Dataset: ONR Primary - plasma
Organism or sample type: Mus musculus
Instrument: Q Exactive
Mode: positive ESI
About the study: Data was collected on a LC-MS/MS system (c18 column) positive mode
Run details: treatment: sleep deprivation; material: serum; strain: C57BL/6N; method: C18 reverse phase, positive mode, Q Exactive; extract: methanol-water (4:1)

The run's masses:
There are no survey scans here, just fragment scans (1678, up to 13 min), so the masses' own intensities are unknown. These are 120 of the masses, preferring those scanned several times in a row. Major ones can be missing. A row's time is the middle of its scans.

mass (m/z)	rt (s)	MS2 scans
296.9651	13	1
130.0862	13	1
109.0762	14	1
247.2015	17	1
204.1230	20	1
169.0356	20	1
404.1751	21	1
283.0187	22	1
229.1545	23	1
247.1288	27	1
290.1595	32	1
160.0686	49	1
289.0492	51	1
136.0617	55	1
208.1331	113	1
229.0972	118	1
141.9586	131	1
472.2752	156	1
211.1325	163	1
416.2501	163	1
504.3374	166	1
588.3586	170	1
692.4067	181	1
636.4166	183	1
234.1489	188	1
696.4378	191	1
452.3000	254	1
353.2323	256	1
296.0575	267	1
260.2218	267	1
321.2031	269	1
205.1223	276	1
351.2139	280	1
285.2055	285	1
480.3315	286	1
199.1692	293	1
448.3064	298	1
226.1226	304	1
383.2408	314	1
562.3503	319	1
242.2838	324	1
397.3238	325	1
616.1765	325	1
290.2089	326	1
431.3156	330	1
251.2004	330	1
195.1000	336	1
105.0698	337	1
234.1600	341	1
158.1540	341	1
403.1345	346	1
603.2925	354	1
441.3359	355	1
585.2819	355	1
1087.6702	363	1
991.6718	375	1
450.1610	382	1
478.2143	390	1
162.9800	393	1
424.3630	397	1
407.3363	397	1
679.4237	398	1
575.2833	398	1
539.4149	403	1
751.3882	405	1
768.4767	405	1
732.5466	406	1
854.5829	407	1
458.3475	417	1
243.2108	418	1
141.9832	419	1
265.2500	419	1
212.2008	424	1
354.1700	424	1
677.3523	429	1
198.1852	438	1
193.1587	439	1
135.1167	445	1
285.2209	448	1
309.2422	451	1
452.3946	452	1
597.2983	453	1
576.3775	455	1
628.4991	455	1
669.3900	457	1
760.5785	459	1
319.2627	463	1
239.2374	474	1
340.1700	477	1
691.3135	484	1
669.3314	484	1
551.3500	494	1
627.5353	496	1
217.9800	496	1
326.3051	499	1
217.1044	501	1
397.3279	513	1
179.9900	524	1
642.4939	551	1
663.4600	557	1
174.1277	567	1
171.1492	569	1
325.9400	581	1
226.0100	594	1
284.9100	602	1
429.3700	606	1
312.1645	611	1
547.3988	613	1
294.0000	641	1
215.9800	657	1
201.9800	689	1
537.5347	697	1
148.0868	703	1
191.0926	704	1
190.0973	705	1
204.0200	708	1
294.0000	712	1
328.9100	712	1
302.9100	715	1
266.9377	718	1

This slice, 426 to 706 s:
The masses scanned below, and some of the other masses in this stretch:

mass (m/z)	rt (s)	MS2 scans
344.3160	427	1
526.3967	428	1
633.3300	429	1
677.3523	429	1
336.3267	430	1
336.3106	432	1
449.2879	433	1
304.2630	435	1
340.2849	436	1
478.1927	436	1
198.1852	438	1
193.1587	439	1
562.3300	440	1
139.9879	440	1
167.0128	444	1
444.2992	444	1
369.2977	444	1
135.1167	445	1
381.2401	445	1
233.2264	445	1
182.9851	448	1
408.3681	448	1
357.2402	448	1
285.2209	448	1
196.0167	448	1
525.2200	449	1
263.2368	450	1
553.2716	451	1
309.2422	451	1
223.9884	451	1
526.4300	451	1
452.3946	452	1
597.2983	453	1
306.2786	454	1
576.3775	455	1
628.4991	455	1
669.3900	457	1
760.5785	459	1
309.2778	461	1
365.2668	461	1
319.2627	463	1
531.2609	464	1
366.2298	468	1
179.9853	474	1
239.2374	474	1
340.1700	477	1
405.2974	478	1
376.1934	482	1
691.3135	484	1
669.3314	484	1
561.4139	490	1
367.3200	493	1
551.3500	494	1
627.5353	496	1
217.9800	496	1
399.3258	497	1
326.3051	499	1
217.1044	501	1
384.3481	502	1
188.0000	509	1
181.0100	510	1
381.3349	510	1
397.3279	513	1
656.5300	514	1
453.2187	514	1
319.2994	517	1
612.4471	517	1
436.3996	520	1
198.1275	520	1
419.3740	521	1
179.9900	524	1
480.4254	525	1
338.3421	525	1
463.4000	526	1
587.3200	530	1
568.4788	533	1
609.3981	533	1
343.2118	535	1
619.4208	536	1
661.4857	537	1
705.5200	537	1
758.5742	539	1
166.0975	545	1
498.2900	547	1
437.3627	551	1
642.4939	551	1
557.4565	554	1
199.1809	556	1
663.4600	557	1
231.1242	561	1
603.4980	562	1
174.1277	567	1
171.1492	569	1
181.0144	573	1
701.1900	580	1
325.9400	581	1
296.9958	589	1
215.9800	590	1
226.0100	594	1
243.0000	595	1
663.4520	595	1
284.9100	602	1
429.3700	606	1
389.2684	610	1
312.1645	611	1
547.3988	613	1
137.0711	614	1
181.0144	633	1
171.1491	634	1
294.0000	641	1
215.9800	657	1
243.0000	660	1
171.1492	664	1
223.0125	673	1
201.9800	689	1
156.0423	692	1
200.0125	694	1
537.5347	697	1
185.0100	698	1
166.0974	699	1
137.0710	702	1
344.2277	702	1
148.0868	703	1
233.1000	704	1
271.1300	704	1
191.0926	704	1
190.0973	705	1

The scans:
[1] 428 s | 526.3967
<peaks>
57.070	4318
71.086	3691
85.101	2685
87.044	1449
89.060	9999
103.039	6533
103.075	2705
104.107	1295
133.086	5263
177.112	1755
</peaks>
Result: Tentatively CCCCCCCCCCCCOCCOCCOCCOCCOCCOCCOCC(=O)O or a related isomer (C26H52O9, [M+NH4]+). Likely class: Carboxylic acids and derivatives.
Assigned peaks: 177.112: C8H17O4+; 133.086: C6H13O3+; 103.075: C5H11O2+; 103.039: C4H7O3+; 89.060: C4H9O2+; 87.044: C4H7O2+; 85.101: C6H13+; 71.086: C5H11+; 57.070: C4H9+

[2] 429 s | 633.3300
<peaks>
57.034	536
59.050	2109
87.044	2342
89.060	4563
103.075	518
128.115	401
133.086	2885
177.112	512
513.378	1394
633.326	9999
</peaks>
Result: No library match. Formula: undetermined. Low-mass fragments fit 133.086 C6H13O3+, 103.075 C5H11O2+, 89.060 C4H9O2+, 87.044 C4H7O2+, 59.050 C3H7O+, 57.034 C3H5O+.

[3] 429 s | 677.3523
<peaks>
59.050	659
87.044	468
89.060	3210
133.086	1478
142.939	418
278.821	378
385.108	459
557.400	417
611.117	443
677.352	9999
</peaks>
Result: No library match. Formula: undetermined. Low-mass fragments fit 133.086 C6H13O3+, 89.060 C4H9O2+, 87.044 C4H7O2+, 59.050 C3H7O+.

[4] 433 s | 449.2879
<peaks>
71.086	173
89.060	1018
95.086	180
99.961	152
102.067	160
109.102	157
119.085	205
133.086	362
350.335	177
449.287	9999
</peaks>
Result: Composition C24H42NaO6+; not identified further. This ion alone may not settle the call.
Assigned peaks: 449.287: C24H42NaO6+ precursor; 119.085: C9H11+; 109.102: C8H13+; 95.086: C7H11+; 71.086: C5H11+

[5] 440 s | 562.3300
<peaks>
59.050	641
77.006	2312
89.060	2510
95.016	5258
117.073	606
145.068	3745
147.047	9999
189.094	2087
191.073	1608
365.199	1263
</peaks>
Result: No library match. Tentative formulas, best first: C30H48N3O5S+, score 0.33; C26H54NNaO6PS+, score 0.22. Low-mass fragments fit 89.060 C4H9O2+, 59.050 C3H7O+.

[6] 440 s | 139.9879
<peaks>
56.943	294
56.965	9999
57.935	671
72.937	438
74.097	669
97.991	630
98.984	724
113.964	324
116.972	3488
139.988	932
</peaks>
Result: Likely inorganic or metal-containing ion.

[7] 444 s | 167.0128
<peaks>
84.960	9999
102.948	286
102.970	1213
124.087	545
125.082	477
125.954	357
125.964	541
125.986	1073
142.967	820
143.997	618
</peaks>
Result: Likely inorganic or metal-containing ion.

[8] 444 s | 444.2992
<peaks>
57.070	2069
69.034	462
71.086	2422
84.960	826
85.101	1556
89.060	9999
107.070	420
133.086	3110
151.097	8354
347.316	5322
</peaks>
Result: [M+NH4]+ of C20H42O7S; probably 2-[2-(2-tetradecoxyethoxy)ethoxy]ethyl hydrogen sulfate, CCCCCCCCCCCCCCOCCOCCOCCOS(=O)(=O)O or a near isomer. Likely class: Organic sulfuric acids and derivatives.
Assigned peaks: 347.316: C20H43O4+ (loss of H3NO3S); 151.097: C6H15O4+; 133.086: C6H13O3+; 107.070: C4H11O3+; 89.060: C4H9O2+; 85.101: C6H13+; 71.086: C5H11+; 69.034: C4H5O+; 57.070: C4H9+

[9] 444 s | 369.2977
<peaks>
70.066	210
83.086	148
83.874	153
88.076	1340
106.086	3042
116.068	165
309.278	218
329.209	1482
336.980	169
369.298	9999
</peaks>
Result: Composition C20H42NaO4+; not identified further. This ion alone may not settle the call.

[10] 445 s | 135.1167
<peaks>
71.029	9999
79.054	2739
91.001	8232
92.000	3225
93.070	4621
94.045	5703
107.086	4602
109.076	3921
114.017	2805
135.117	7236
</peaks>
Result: Composition C10H15+; not identified further. May be an in-source fragment. Some main peaks are unassigned, so the spectrum may be mixed.

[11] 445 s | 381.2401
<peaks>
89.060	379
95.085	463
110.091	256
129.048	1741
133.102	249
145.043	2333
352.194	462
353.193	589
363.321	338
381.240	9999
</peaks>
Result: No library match. Formula: undetermined. Low-mass fragments fit 95.085 C7H11+, 89.060 C4H9O2+.

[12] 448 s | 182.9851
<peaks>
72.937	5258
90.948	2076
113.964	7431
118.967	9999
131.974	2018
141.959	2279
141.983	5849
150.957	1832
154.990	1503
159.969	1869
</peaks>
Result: Likely inorganic or metal-containing ion.

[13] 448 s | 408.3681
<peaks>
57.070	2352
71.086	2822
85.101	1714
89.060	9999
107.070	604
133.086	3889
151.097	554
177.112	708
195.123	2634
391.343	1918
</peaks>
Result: Tentatively 2-[2-[2-(2-tetradecoxyethoxy)ethoxy]ethoxy]ethanol, CCCCCCCCCCCCCCOCCOCCOCCOCCO or a related isomer (C22H46O5, [M+NH4]+).
Assigned peaks: 391.343: C22H47O5+ (loss of NH3); 195.123: C8H19O5+; 151.097: C6H15O4+; 107.070: C4H11O3+; 85.101: C6H13+; 71.086: C5H11+; 57.070: C4H9+
Chance of each structure for C22H46O5 [M+NH4]+: 2-[2-[2-(2-tetradecoxyethoxy)ethoxy]ethoxy]ethanol, CCCCCCCCCCCCCCOCCOCCOCCOCCO, p=40%; other, p=60%

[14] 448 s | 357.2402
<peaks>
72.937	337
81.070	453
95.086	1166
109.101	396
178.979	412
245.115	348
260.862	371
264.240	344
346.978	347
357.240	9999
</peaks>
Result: Ion formula probably C21H34NaO3+. This ion alone may not settle the call.
Assigned peaks: 357.240: C21H34NaO3+ precursor; 245.115: C13H18NaO3+; 109.101: C8H13+; 95.086: C7H11+; 81.070: C6H9+

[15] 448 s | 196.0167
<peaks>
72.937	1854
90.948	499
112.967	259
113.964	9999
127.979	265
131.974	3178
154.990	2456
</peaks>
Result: Likely inorganic or metal-containing ion.

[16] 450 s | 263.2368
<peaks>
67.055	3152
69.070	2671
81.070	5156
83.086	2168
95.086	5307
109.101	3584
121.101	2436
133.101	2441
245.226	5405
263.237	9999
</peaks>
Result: Composition C18H31O+; not identified further.
Assigned peaks: 263.237: C18H31O+ precursor; 245.226: C18H29+ (loss of H2O); 133.101: C10H13+; 121.101: C9H13+; 109.101: C8H13+; 95.086: C7H11+; 83.086: C6H11+; 81.070: C6H9+; 69.070: C5H9+; 67.055: C5H7+

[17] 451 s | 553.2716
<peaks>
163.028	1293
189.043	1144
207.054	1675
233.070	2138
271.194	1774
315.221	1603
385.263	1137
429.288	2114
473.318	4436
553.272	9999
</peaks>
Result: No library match. Formula: undetermined.

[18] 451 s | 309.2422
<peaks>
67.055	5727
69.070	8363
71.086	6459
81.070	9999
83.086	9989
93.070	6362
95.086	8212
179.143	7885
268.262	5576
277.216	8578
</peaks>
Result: Tentatively the lipid FA 18:3;O methyl ester (C19H32O3, [M+H]+).
Assigned peaks: 277.216: C18H29O2+ (loss of CH4O); 179.143: C12H19O+; 95.086: C7H11+; 93.070: C7H9+; 83.086: C6H11+; 81.070: C6H9+; 71.086: C5H11+; 69.070: C5H9+; 67.055: C5H7+

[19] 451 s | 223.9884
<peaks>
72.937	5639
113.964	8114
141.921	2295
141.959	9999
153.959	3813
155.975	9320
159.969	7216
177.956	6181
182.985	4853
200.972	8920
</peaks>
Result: Likely inorganic or metal-containing ion.

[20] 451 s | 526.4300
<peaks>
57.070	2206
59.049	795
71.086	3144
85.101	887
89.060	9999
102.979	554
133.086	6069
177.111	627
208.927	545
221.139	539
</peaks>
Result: Tentatively CCCCCCCCCCCCCOCCOCCOCCOCCOCCOCCOCCO or a related isomer (C27H56O8, [M+NH4]+). Likely class: Organooxygen compounds.
Assigned peaks: 85.101: C6H13+; 71.086: C5H11+; 59.049: C3H7O+; 57.070: C4H9+

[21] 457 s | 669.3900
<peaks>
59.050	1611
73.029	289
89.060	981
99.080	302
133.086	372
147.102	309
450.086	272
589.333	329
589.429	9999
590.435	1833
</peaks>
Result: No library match. Formula: undetermined. Low-mass fragments fit 89.060 C4H9O2+, 59.050 C3H7O+.

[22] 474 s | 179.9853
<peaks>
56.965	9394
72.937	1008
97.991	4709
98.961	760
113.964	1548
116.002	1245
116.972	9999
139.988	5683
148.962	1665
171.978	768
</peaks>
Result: Likely inorganic or metal-containing ion.

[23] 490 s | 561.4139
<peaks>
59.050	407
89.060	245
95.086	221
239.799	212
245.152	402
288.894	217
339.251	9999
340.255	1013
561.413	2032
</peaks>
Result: C32H58NaO6+; most likely C32H58O6 as [M+Na]+. No structure assigned.
Assigned peaks: 561.413: C32H58NaO6+ precursor; 339.251: C18H36NaO4+; 245.152: C14H22NaO2+; 59.050: C3H7O+

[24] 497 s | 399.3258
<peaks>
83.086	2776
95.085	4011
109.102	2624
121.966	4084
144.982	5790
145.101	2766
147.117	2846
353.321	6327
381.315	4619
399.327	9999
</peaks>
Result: Composition C27H43O2+; not identified further.
Assigned peaks: 399.327: C27H43O2+ precursor; 381.315: C27H41O+ (loss of H2O); 353.321: C26H41+ (loss of CH2O2); 147.117: C11H15+; 145.101: C11H13+; 109.102: C8H13+; 95.085: C7H11+; 83.086: C6H11+

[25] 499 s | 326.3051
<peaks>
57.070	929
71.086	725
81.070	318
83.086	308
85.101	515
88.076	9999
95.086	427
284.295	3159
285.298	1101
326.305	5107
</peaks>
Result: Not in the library, but it fragments like Palmitoylethanolamide (CCCCCCCCCCCCCCCC(=O)NCCO) offset by +26.0157 = +C2H2. Ion C20H40NO2+, neutral C20H39NO2. The scaffold is a hypothesis.
Assigned peaks: 326.305: C20H40NO2+ precursor; 95.086: C7H11+; 88.076: C4H10NO+; 85.101: C6H13+; 83.086: C6H11+; 81.070: C6H9+; 71.086: C5H11+; 57.070: C4H9+

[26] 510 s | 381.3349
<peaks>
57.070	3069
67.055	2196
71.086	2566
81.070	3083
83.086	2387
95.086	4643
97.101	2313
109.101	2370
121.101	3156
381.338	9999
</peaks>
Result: Composition C24H45O3+; not identified further. Likely class: Fatty Acyls.
Assigned peaks: 381.338: C24H45O3+ precursor; 121.101: C9H13+; 109.101: C8H13+; 97.101: C7H13+; 95.086: C7H11+; 83.086: C6H11+; 81.070: C6H9+; 71.086: C5H11+; 67.055: C5H7+; 57.070: C4H9+

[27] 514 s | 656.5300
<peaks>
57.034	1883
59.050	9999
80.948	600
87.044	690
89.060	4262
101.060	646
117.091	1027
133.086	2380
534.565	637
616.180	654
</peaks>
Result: C34H74NO10+; most likely C34H70O10 as [M+NH4]+. No structure assigned. Likely class: Organooxygen compounds.
Assigned peaks: 117.091: C6H13O2+; 101.060: C5H9O2+; 87.044: C4H7O2+; 59.050: C3H7O+; 57.034: C3H5O+
Chance of each structure for C34H70O10 [M+NH4]+: CCCCCCCCCCCCCOCC(C)OCC(C)OCC(C)OCCOCCOCCOCCOCCOCCO, p=24%; CCCCCCCCCCCCCCCCOCCOCCOCCOCCOCCOCCOCCOCCOCCO, p=6%; CCCCCCCCCCCCCCOCC(C)OCC(C)OCCOCCOCCOCCOCCOCCOCCO, p=5%; CCCCCCCCCCCOCC(C)OCC(C)OCC(C)OCC(C)OCC(C)OCCOCCOCCOCCO (in silico), p=3%; other, p=62%

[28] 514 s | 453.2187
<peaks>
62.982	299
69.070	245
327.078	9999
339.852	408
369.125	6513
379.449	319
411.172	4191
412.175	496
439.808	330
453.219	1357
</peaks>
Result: C27H34O4P+; most likely C27H33O4P as [M+H]+. No structure assigned.
Assigned peaks: 453.219: C27H34O4P+ precursor; 411.172: C24H28O4P+ (loss of C3H6); 369.125: C21H22O4P+ (loss of C6H12); 327.078: C18H16O4P+
Chance of each structure for C27H33O4P [M+H]+: Tris(4-isopropylphenyl) phosphate, CC(C)c1ccc(OP(=O)(Oc2ccc(C(C)C)cc2)Oc2ccc(C(C)C)cc2)cc1, p=23%; Tris(2-isopropylphenyl) phosphate, CC(C)c1ccccc1OP(=O)(Oc1ccccc1C(C)C)Oc1ccccc1C(C)C, p=11%; other, p=66%

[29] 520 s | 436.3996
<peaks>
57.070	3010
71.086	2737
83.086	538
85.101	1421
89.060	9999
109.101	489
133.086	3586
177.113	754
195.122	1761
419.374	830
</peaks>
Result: Tentatively 2-[2-[2-(2-hexadecoxyethoxy)ethoxy]ethoxy]ethanol, CCCCCCCCCCCCCCCCOCCOCCOCCOCCO or a related isomer (C24H50O5, [M+NH4]+).
Assigned peaks: 419.374: C24H51O5+ (loss of NH3); 195.122: C8H19O5+; 109.101: C8H13+; 85.101: C6H13+; 83.086: C6H11+; 71.086: C5H11+; 57.070: C4H9+
Chance of each structure for C24H50O5 [M+NH4]+: 2-[2-[2-(2-hexadecoxyethoxy)ethoxy]ethoxy]ethanol, CCCCCCCCCCCCCCCCOCCOCCOCCOCCO, p=43%; other, p=57%

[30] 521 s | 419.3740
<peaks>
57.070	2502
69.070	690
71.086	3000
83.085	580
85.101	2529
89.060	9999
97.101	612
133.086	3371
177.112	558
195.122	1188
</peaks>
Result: Comes out with scan 29, and together they fit one molecule, C24H50O5, as [M+NH4]+ there and [M+H]+ here. That would make the ion C24H51O5+.
Assigned peaks: 195.122: C8H19O5+; 97.101: C7H13+; 85.101: C6H13+; 83.085: C6H11+; 71.086: C5H11+; 69.070: C5H9+; 57.070: C4H9+
Chance of each structure for C24H50O5 [M+H]+: 2-[2-[2-(2-hexadecoxyethoxy)ethoxy]ethoxy]ethanol, CCCCCCCCCCCCCCCCOCCOCCOCCOCCO, p=49%; other, p=51%

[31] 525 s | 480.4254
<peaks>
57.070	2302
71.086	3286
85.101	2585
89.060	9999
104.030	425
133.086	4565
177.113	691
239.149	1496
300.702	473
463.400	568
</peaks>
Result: C26H58NO6+; most likely C26H54O6 as [M+NH4]+. No structure assigned. Likely class: Organooxygen compounds.
Assigned peaks: 463.400: C26H55O6+ (loss of NH3); 239.149: C10H23O6+; 85.101: C6H13+; 71.086: C5H11+; 57.070: C4H9+
Chance of each structure for C26H54O6 [M+NH4]+: 2-[2-[2-[2-(2-hexadecoxyethoxy)ethoxy]ethoxy]ethoxy]ethanol, CCCCCCCCCCCCCCCCOCCOCCOCCOCCOCCO, p=48%; other, p=52%

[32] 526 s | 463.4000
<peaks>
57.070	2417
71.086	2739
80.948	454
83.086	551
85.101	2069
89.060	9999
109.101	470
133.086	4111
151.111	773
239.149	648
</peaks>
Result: Appears at about the same time as scan 31, and the two masses fit one molecule, C26H54O6, as [M+NH4]+ there and [M+H]+ here. Tentatively 2-[2-[2-[2-(2-hexadecoxyethoxy)ethoxy]ethoxy]ethoxy]ethanol, CCCCCCCCCCCCCCCCOCCOCCOCCOCCOCCO or a related isomer (C26H54O6, [M+H]+). Likely class: Organooxygen compounds.
Assigned peaks: 239.149: C10H23O6+; 151.111: C10H15O+; 109.101: C8H13+; 85.101: C6H13+; 83.086: C6H11+; 71.086: C5H11+; 57.070: C4H9+
Chance of each structure for C26H54O6 [M+H]+: 2-[2-[2-[2-(2-hexadecoxyethoxy)ethoxy]ethoxy]ethoxy]ethanol, CCCCCCCCCCCCCCCCOCCOCCOCCOCCOCCO, p=38%; other, p=62%

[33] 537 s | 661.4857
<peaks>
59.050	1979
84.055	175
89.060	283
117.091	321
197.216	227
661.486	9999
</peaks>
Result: C34H70NaO10+; most likely C34H70O10 as [M+Na]+. No structure assigned. Likely class: Organooxygen compounds. This ion alone may not settle the call.
Assigned peaks: 661.486: C34H70NaO10+ precursor; 117.091: C6H13O2+; 59.050: C3H7O+

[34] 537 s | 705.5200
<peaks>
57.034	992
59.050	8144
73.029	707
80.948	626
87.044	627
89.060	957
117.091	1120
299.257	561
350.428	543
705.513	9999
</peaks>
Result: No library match. Tentative formulas, best first: C42H74O6P+, score 0.36; C44H69N2O5+, score 0.10. Low-mass fragments fit 117.091 C6H13O2+, 89.060 C4H9O2+, 87.044 C4H7O2+, 73.029 C3H5O2+, 59.050 C3H7O+, 57.034 C3H5O+.

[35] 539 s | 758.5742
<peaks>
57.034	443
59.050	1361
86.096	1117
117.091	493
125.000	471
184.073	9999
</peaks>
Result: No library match. Tentative formulas, best first: C40H81NNaO10+, score 0.24. Low-mass fragments fit 86.096 C5H12N+, 59.050 C3H7O+.

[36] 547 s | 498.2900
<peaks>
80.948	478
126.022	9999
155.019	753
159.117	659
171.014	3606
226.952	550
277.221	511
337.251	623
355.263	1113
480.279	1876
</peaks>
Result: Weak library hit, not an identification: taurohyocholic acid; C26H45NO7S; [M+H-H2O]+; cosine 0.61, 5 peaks. Formula: undetermined. Mass differences fit H2O to 480.279. Low-mass fragments fit 159.117 C12H15+.

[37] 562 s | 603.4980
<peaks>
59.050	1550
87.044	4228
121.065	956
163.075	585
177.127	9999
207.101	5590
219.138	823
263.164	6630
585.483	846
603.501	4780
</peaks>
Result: Formula only (level 4): C38H66O5, [M+H]+.
Assigned peaks: 603.501: C38H67O5+ precursor; 263.164: C16H23O3+; 219.138: C14H19O2+; 207.101: C12H15O3+; 177.127: C12H17O+; 163.075: C10H11O2+; 121.065: C8H9O+; 87.044: C4H7O2+; 59.050: C3H7O+

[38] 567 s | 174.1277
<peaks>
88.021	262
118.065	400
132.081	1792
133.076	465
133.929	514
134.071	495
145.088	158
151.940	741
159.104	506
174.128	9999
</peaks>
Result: C12H16N+; most likely C12H15N as [M+H]+. No structure assigned.
Assigned peaks: 174.128: C12H16N+ precursor; 159.104: C11H13N+•; 132.081: C9H10N+ (loss of C3H6); 118.065: C8H8N+ (loss of C4H8)
Chance of each structure for C12H15N [M+H]+: 2,2,4-Trimethyl-1,2-dihydroquinoline, CC1=CC(C)(C)Nc2ccccc21, p=23%; other, p=77%

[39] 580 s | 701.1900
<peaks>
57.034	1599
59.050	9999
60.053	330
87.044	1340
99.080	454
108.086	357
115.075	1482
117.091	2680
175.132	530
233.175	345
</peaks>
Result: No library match. Tentative formulas, best first: C28H38NaO19+, score 0.74; C30H37O19+, score 0.21. The first would be C28H38O19 as [M+Na]+. If C28H38NaO19+: assigned ions: 175.132 C9H19O3+, 117.091 C6H13O2+, 115.075 C6H11O2+, 99.080 C6H11O+, 87.044 C4H7O2+, 59.050 C3H7O+, 57.034 C3H5O+.

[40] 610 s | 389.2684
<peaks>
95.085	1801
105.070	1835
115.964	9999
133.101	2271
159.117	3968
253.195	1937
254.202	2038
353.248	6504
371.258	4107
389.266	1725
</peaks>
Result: C24H37O4+; most likely C24H36O4 as [M+H]+. No structure assigned. Likely class: Steroids and steroid derivatives.
Assigned peaks: 389.266: C24H37O4+ precursor; 371.258: C24H35O3+ (loss of H2O); 353.248: C24H33O2+ (loss of 2 H2O); 253.195: C19H25+; 159.117: C12H15+; 133.101: C10H13+; 105.070: C8H9+; 95.085: C7H11+
Chance of each structure: 3,12-Diketocholanic acid, CC(CCC(=O)O)C1CCC2C3CCC4CC(=O)CCC4(C)C3CC(=O)C12C as [M+H]+, p=22%; 3beta,7alpha,12alpha-Trihydroxychol-5-en-24-oic Acid, CC(CCC(=O)O)C1CCC2C3C(O)C=C4CC(O)CCC4(C)C3CC(O)C12C as [M+H-H2O]+, p=3%; 3,6-Diketocholanic acid, CC(CCC(=O)O)C1CCC2C3CC(=O)C4CC(=O)CCC4(C)C3CCC12C as [M+H]+, p=3%; other, p=72%

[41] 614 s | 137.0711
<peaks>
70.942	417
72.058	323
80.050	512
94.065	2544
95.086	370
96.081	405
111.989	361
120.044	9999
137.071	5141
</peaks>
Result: Composition C7H9N2O+; not identified further.
Assigned peaks: 137.071: C7H9N2O+ precursor; 120.044: C7H6NO+ (loss of NH3); 94.065: C6H8N+ (loss of HNCO); 80.050: C5H6N+ (loss of C2H3NO)

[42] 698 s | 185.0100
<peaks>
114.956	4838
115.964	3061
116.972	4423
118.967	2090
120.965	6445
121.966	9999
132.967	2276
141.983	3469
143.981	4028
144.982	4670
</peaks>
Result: Likely inorganic or metal-containing ion.

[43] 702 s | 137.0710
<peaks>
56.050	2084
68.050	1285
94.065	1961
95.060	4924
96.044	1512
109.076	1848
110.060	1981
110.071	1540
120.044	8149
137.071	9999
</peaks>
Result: Composition C7H9N2O+; not identified further.
Assigned peaks: 137.071: C7H9N2O+ precursor; 120.044: C7H6NO+ (loss of NH3); 110.060: C6H8NO+ (loss of HCN); 109.076: C6H9N2+ (loss of CO); 96.044: C5H6NO+ (loss of C2H3N); 95.060: C5H7N2+ (loss of C2H2O); 94.065: C6H8N+ (loss of HNCO); 68.050: C4H6N+ (loss of C3H3NO); 56.050: C3H6N+ (loss of C4H3NO)

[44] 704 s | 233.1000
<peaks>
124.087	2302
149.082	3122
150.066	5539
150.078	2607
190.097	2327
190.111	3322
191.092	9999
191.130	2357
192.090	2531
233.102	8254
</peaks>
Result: Ion formula probably C9H14N4NaO2+. This ion alone may not settle the call.

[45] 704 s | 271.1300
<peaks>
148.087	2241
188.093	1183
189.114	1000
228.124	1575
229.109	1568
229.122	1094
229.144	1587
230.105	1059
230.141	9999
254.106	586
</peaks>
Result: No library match. Formula: undetermined. Mass differences fit HNCO to 228.124. Low-mass fragments fit 148.087 C8H10N3+.

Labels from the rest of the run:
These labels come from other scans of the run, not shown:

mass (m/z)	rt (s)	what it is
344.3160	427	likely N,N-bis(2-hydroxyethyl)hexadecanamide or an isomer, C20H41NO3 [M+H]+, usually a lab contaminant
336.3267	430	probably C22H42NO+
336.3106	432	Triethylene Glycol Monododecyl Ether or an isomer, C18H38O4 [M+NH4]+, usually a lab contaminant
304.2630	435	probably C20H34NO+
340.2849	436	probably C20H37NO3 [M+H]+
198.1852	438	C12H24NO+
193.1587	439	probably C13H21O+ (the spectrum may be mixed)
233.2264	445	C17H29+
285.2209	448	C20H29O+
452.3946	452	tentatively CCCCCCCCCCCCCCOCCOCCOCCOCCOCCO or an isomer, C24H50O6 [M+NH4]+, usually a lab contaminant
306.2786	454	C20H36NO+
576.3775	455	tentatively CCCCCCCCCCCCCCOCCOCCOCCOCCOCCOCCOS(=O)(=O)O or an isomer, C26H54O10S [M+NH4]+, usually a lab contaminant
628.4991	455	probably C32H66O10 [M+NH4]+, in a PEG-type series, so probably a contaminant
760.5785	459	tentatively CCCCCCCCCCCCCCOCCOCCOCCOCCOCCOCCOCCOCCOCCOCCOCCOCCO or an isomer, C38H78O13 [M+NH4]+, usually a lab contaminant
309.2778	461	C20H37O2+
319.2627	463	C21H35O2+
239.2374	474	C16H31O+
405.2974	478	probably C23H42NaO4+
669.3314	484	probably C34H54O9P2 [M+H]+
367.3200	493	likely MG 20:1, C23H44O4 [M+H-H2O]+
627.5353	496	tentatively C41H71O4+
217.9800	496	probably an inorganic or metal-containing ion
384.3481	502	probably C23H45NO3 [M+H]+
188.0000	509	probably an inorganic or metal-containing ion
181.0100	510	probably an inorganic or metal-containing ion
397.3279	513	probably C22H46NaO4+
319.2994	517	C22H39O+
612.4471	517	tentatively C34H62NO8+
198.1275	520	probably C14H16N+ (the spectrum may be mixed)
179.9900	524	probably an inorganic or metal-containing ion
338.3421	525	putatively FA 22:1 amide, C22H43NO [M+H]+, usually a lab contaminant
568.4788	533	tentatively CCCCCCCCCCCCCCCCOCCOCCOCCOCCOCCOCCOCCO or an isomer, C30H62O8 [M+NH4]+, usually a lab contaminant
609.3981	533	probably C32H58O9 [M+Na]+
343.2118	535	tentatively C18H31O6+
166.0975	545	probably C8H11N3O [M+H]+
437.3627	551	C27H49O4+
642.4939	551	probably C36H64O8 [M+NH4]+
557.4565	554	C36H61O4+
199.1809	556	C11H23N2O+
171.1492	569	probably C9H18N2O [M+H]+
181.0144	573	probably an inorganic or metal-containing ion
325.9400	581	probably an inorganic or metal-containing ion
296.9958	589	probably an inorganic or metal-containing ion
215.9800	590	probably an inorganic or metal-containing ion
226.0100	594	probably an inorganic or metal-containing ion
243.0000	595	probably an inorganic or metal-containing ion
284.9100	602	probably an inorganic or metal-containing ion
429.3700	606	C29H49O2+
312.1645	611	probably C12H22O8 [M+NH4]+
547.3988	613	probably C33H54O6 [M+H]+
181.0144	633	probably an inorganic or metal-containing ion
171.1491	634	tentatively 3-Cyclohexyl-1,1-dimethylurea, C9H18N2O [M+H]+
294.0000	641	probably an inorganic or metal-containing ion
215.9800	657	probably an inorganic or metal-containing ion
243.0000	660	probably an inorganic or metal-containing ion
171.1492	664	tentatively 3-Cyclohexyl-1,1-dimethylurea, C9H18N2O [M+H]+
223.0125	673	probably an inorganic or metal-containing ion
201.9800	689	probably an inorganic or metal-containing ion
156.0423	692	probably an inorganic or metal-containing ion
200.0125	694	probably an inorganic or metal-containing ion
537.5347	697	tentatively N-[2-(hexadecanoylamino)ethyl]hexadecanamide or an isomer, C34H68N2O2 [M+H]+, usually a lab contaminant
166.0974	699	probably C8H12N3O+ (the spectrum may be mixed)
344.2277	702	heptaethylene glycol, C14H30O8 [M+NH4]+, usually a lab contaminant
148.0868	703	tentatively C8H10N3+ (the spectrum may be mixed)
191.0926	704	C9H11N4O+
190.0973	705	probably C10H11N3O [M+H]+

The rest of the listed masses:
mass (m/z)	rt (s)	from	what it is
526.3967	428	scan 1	tentatively CCCCCCCCCCCCOCCOCCOCCOCCOCCOCCOCC(=O)O or an isomer, C26H52O9 [M+NH4]+, usually a lab contaminant
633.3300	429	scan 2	not assigned
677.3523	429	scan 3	not assigned
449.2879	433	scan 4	probably C24H42NaO6+
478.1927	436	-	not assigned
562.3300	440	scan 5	not assigned
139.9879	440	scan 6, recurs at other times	probably an inorganic or metal-containing ion (perhaps background, or a peak's tail)
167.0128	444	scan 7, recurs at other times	probably an inorganic or metal-containing ion (perhaps background, or a peak's tail)
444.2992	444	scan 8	likely 2-[2-(2-tetradecoxyethoxy)ethoxy]ethyl hydrogen sulfate or an isomer, C20H42O7S [M+NH4]+, usually a lab contaminant
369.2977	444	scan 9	probably C20H42NaO4+
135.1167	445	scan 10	probably C10H15+ (the spectrum may be mixed)
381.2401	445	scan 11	not assigned
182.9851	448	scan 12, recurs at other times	probably an inorganic or metal-containing ion (perhaps background, or a peak's tail)
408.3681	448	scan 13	tentatively 2-[2-[2-(2-tetradecoxyethoxy)ethoxy]ethoxy]ethanol or an isomer, C22H46O5 [M+NH4]+, usually a lab contaminant
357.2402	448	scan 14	tentatively C21H34NaO3+
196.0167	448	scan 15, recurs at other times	probably an inorganic or metal-containing ion (perhaps background, or a peak's tail)
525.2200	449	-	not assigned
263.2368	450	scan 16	C18H31O+
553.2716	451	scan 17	not assigned
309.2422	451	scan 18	tentatively FA 18:3;O methyl ester, C19H32O3 [M+H]+
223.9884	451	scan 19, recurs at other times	probably an inorganic or metal-containing ion (perhaps background, or a peak's tail)
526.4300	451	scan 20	tentatively CCCCCCCCCCCCCOCCOCCOCCOCCOCCOCCOCCO or an isomer, C27H56O8 [M+NH4]+, usually a lab contaminant
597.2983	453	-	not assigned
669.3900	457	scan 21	not assigned
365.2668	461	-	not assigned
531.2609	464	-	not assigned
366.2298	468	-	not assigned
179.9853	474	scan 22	probably an inorganic or metal-containing ion
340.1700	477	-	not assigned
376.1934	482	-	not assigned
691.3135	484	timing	probably [M+Na]+ of the molecule that gives 669.3314 (C34H54O9P2)
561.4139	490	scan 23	probably C32H58O6 [M+Na]+
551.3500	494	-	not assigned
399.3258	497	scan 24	C27H43O2+
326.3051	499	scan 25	C20H40NO2+
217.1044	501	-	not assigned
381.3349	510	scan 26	C24H45O3+
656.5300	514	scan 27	probably C34H70O10 [M+NH4]+
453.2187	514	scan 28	probably C27H33O4P [M+H]+
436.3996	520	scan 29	tentatively 2-[2-[2-(2-hexadecoxyethoxy)ethoxy]ethoxy]ethanol or an isomer, C24H50O5 [M+NH4]+, usually a lab contaminant
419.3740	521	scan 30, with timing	probably [M+H]+ of the molecule that gives 436.3996 (C24H50O5), usually a lab contaminant
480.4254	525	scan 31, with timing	probably [M+NH4]+ of the molecule that gives 463.4000 (C26H54O6), usually a lab contaminant
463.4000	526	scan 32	tentatively 2-[2-[2-[2-(2-hexadecoxyethoxy)ethoxy]ethoxy]ethoxy]ethanol or an isomer, C26H54O6 [M+H]+, usually a lab contaminant
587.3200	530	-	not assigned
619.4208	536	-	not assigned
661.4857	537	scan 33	probably C34H70O10 [M+Na]+
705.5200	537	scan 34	not assigned
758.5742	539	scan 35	not assigned
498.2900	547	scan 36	not assigned
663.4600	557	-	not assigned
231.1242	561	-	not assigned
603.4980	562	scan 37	probably C38H66O5 [M+H]+
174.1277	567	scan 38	probably C12H15N [M+H]+
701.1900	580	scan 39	not assigned
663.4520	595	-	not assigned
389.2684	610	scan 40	probably C24H36O4 [M+H]+
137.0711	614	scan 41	C7H9N2O+
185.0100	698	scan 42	probably an inorganic or metal-containing ion
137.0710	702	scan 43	C7H9N2O+
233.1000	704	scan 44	tentatively C9H14N4NaO2+
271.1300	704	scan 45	not assigned

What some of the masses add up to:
- At 484 s, 2 masses probably come from one molecule, C34H54O9P2: 669.3314 [M+H]+ and 691.3135 [M+Na]+.
- At 520 s, 2 masses probably come from one molecule, tentatively 2-[2-[2-(2-hexadecoxyethoxy)ethoxy]ethoxy]ethanol or an isomer (C24H50O5), usually a lab contaminant: 436.3996 [M+NH4]+ and 419.3740 [M+H]+.
- At 526 s, 2 masses probably come from one molecule, tentatively 2-[2-[2-[2-(2-hexadecoxyethoxy)ethoxy]ethoxy]ethoxy]ethanol or an isomer (C26H54O6), usually a lab contaminant: 463.4000 [M+H]+ and 480.4254 [M+NH4]+.